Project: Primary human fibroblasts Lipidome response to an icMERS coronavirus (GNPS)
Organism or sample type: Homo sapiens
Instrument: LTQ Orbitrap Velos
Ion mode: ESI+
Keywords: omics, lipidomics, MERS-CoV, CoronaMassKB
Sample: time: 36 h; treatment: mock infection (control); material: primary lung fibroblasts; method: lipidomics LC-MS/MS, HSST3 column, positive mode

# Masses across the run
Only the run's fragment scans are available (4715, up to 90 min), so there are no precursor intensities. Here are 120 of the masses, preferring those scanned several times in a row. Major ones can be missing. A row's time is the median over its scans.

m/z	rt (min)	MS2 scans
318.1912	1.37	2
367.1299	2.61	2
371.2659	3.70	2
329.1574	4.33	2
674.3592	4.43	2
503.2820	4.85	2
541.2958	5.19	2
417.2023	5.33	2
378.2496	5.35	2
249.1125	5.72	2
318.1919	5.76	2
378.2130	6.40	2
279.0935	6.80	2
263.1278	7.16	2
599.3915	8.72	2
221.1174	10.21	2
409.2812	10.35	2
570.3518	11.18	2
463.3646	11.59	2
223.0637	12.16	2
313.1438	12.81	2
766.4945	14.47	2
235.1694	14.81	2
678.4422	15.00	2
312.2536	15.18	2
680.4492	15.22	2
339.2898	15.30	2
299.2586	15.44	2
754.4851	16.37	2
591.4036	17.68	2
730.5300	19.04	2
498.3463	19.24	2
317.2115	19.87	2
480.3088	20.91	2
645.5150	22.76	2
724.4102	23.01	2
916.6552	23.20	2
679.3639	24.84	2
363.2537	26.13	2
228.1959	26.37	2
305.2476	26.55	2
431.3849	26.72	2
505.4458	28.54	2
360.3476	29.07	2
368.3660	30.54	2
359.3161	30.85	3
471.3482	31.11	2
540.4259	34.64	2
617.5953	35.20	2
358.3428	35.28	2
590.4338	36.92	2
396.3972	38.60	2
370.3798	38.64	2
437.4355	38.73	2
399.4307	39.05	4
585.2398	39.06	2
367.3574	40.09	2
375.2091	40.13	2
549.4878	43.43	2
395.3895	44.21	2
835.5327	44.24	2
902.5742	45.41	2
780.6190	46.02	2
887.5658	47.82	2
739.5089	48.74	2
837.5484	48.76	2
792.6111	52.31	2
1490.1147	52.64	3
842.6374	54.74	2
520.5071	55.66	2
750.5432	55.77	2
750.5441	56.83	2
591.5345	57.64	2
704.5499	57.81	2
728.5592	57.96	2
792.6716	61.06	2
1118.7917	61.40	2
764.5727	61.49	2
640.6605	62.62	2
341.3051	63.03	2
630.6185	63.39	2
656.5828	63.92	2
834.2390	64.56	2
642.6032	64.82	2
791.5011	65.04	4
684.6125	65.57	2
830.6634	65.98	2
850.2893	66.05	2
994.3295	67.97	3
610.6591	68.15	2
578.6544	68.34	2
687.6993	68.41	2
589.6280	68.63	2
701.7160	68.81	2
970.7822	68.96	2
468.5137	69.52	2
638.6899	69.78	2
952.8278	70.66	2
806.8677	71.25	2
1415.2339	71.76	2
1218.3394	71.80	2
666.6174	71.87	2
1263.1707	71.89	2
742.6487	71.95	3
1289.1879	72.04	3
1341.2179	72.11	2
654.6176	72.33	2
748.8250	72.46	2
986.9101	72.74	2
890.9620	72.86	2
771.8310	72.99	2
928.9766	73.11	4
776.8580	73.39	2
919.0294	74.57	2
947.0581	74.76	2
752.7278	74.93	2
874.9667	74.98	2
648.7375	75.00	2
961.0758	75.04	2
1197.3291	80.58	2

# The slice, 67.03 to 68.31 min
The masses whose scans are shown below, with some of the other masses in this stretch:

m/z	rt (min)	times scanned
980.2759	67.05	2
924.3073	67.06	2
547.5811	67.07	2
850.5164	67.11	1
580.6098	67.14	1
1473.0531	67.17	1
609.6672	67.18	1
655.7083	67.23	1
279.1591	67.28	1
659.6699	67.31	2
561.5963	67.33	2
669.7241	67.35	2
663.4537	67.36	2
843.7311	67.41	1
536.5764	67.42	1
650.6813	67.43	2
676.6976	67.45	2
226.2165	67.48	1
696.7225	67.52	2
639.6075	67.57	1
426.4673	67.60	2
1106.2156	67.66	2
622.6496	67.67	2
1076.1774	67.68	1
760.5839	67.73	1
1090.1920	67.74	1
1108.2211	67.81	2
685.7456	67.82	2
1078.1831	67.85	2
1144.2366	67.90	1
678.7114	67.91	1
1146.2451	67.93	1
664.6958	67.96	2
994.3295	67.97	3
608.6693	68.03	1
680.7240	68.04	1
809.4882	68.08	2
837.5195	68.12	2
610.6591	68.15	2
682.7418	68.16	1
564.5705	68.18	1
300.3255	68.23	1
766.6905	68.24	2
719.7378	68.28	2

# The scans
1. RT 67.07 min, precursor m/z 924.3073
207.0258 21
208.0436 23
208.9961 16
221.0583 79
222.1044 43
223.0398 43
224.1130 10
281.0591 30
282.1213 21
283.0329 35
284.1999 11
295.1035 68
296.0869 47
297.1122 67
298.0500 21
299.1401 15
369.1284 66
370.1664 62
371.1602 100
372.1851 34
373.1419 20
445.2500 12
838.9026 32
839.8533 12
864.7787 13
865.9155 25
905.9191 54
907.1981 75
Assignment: Reads as siloxane background ion. This scan alone may not settle the call.

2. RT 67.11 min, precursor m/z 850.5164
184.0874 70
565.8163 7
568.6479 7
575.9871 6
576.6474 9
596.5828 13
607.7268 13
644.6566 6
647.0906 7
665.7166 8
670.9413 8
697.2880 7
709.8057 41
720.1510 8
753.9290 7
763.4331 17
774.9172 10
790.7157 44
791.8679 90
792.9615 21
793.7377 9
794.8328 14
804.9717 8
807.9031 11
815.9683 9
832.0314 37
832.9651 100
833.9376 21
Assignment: Ion formula probably C46H77NO11P+. This scan alone may not settle the call.

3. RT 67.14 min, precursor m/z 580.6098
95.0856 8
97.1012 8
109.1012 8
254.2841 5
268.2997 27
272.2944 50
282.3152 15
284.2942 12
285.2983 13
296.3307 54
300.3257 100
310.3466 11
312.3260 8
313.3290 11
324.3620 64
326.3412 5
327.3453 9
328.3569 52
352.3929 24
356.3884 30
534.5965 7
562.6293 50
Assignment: Reads as inorganic or metal-containing ion. This scan alone may not settle the call.

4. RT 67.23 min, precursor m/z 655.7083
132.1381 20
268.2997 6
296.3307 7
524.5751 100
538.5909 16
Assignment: Reads as inorganic or metal-containing ion.

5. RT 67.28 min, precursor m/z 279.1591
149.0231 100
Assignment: Tentatively Dibutyl phthalate, CCCCOC(=O)c1ccccc1C(=O)OCCCC or a related isomer (C16H22O4, [M+H]+). Class: Benzene and substituted derivatives.
Assigned peaks:
149.0231: C8H5O3+

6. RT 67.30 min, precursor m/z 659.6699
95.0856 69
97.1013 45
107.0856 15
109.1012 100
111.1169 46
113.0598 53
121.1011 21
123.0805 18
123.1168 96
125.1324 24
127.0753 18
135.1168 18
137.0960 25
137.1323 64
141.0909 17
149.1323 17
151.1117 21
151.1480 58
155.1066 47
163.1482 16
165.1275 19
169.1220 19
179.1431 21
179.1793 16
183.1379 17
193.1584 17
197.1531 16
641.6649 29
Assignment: Ranked ion formulas (unconfirmed): C45H87O2+, score 0.75. If C45H87O2+: assigned ions: 197.1531 C12H21O2+, 193.1584 C13H21O+, 183.1379 C11H19O2+, 179.1793 C13H23+, 179.1431 C12H19O+, 169.1220 C10H17O2+, 165.1275 C11H17O+, 163.1482 C12H19+, 155.1066 C9H15O2+, 151.1480 C11H19+, 151.1117 C10H15O+, 149.1323 C11H17+, 141.0909 C8H13O2+, 137.1323 C10H17+, 137.0960 C9H13O+, 135.1168 C10H15+, 127.0753 C7H11O2+, 125.1324 C9H17+, 123.1168 C9H15+, 123.0805 C8H11O+, 121.1011 C9H13+, 113.0598 C6H9O2+, 111.1169 C8H15+, 109.1012 C8H13+, 107.0856 C8H11+, 97.1013 C7H13+, 95.0856 C7H11+.

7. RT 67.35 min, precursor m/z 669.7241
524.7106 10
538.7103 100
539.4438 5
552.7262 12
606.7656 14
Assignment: Reads as inorganic or metal-containing ion. This scan alone may not settle the call.

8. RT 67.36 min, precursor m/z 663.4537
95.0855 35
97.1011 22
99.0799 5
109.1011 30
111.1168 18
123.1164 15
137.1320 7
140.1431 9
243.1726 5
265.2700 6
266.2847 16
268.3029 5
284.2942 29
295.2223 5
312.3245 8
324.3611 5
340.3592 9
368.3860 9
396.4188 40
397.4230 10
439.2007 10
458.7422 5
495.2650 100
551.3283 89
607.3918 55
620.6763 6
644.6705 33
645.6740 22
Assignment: Tentatively Tris(2,4-di-tert-butylphenyl)phosphate, CC(C)(C)c1ccc(OP(=O)(Oc2ccc(C(C)(C)C)cc2C(C)(C)C)Oc2ccc(C(C)(C)C)cc2C(C)(C)C)c(C(C)(C)C)c1 or a related isomer (C42H63O4P, [M+H]+).
Assigned peaks:
95.0855: C7H11+
97.1011: C7H13+
99.0799: C6H11O+
109.1011: C8H13+
111.1168: C8H15+
123.1164: C9H15+
137.1320: C10H17+
439.2007: C26H32O4P+
495.2650: C30H40O4P+
551.3283: C34H48O4P+
607.3918: C38H56O4P+ loss of C4H8
Chance of each structure for C42H63O4P [M+H]+:
Tris(2,4-di-tert-butylphenyl)phosphate, CC(C)(C)c1ccc(OP(=O)(Oc2ccc(C(C)(C)C)cc2C(C)(C)C)Oc2ccc(C(C)(C)C)cc2C(C)(C)C)c(C(C)(C)C)c1, p=0.43
tris(2,5-ditert-butylphenyl) phosphate, CC(C)(C)c1ccc(C(C)(C)C)c(OP(=O)(Oc2cc(C(C)(C)C)ccc2C(C)(C)C)Oc2cc(C(C)(C)C)ccc2C(C)(C)C)c1, p=0.03
not listed, p=0.54

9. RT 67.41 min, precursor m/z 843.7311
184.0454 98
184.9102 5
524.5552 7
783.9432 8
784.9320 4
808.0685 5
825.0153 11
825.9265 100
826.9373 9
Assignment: Ion formula probably C49H100N2O6P+. This scan alone may not settle the call.

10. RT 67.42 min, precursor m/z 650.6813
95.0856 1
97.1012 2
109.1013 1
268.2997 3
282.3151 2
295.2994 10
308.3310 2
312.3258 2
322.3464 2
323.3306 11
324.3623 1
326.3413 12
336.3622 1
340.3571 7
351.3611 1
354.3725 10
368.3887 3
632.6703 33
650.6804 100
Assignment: Ion formula probably C43H88NO2+.
Assigned peaks:
95.0856: C7H11+
97.1012: C7H13+
109.1013: C8H13+
268.2997: C18H38N+
282.3151: C19H40N+
295.2994: C20H39O+
308.3310: C21H42N+
312.3258: C20H42NO+
322.3464: C22H44N+
323.3306: C22H43O+
324.3623: C22H46N+
326.3413: C21H44NO+
336.3622: C23H46N+
340.3571: C22H46NO+
351.3611: C24H47O+
354.3725: C23H48NO+
368.3887: C24H50NO+
632.6703: C43H86NO+ loss of H2O
650.6804: C43H88NO2+ precursor

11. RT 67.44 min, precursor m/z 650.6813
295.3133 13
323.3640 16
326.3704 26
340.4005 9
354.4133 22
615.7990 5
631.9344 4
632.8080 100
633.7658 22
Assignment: Ion formula probably C43H88NO2+. This scan alone may not settle the call.

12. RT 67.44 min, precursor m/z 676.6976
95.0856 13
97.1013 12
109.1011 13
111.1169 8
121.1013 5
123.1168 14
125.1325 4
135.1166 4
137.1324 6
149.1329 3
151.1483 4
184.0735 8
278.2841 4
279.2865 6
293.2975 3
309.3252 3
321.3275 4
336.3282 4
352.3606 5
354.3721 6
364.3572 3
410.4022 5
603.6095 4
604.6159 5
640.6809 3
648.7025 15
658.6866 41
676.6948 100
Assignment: Losses from the precursor: H2O to 658.6866, CO to 648.7025. Low-mass fragments fit 151.1483 C11H19+, 149.1329 C11H17+, 137.1324 C10H17+, 135.1166 C10H15+, 125.1325 C9H17+, 123.1168 C9H15+, 121.1013 C9H13+, 111.1169 C8H15+, 109.1011 C8H13+, 97.1013 C7H13+, 95.0856 C7H11+.

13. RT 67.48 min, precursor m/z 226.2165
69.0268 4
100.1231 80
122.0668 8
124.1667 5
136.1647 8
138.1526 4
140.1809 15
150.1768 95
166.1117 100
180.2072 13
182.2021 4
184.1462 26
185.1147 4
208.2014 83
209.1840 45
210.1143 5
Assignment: Ion formula probably C14H28NO+. The call may need more than this one scan. Some main peaks are unassigned, so the spectrum may be mixed.

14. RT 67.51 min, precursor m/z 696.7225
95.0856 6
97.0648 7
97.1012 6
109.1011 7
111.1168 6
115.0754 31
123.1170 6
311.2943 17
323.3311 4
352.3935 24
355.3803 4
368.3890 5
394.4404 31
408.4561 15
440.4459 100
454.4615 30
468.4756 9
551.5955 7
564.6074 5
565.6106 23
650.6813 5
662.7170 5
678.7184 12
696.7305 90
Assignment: Low-mass fragments fit 123.1170 C9H15+, 111.1168 C8H15+, 109.1011 C8H13+, 97.1012 C7H13+, 95.0856 C7H11+. Ranked ion formulas (unconfirmed): C45H94NO3+, score 0.30.

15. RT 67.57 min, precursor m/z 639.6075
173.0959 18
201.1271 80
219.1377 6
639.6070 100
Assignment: Ranked ion formulas (unconfirmed): C44H79O2+, score 0.85. If C44H79O2+: assigned product ions: 219.1377 C14H19O2+, 201.1271 C14H17O+, 173.0959 C12H13O+.

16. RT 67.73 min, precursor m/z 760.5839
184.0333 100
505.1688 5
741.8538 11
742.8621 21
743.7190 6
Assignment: Ion formula probably C42H83NO8P+. This scan alone may not settle the call.

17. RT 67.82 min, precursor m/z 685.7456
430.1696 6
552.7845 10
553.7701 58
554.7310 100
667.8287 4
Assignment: Reads as inorganic or metal-containing ion.

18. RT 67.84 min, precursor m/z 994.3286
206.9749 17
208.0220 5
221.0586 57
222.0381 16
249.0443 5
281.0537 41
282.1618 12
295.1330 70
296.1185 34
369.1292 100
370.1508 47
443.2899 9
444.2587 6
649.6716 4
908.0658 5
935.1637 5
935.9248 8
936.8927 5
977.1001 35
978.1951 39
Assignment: Reads as siloxane background ion. This scan alone may not settle the call.

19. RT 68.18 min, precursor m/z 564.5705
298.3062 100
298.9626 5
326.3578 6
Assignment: Ion formula probably C37H74NO2+. This scan alone may not settle the call. Some main peaks are unassigned, so the spectrum may be mixed.

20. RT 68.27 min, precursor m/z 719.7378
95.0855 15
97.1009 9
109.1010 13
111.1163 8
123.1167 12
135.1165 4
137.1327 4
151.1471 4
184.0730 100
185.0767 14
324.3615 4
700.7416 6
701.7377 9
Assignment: Low-mass fragments fit 123.1167 C9H15+, 111.1163 C8H15+, 109.1010 C8H13+, 97.1009 C7H13+, 95.0855 C7H11+.

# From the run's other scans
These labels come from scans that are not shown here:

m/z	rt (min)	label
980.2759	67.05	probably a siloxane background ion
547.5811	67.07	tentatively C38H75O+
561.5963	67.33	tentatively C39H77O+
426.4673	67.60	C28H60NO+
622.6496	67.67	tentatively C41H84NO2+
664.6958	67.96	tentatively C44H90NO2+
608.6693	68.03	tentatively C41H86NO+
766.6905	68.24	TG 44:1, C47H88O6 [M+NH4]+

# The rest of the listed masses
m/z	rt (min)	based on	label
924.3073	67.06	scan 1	probably a siloxane background ion
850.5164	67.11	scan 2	tentatively C46H77NO11P+
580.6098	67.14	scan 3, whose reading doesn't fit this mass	unlabelled
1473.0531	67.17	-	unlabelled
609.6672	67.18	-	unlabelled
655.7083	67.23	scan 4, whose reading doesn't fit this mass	unlabelled
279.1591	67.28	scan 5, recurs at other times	tentatively Dibutyl phthalate or an isomer, C16H22O4 [M+H]+, usually a lab contaminant (perhaps background, or a peak's tail)
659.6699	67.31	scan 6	unlabelled
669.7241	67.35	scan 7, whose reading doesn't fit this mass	unlabelled
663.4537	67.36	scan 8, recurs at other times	tentatively Tris(2,4-di-tert-butylphenyl)phosphate or an isomer, C42H63O4P [M+H]+, usually a lab contaminant (perhaps background, or a peak's tail)
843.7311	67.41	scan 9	tentatively C49H100N2O6P+
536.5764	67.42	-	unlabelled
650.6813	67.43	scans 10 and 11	tentatively C43H88NO2+
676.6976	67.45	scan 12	unlabelled
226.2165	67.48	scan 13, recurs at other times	tentatively C14H28NO+ (the spectrum may be mixed) (perhaps background, or a peak's tail)
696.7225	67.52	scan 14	unlabelled
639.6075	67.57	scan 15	unlabelled
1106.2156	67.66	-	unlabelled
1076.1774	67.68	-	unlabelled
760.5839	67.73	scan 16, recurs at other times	tentatively C42H83NO8P+ (perhaps background, or a peak's tail)
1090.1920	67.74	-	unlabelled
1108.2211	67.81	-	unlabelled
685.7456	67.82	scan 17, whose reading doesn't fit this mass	unlabelled
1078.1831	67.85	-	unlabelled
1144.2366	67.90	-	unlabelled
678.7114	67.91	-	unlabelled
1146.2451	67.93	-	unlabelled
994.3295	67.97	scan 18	probably a siloxane background ion
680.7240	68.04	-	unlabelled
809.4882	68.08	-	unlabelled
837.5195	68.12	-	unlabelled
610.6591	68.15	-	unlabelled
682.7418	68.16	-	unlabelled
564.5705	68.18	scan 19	tentatively C37H74NO2+ (the spectrum may be mixed)
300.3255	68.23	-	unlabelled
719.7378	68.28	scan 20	unlabelled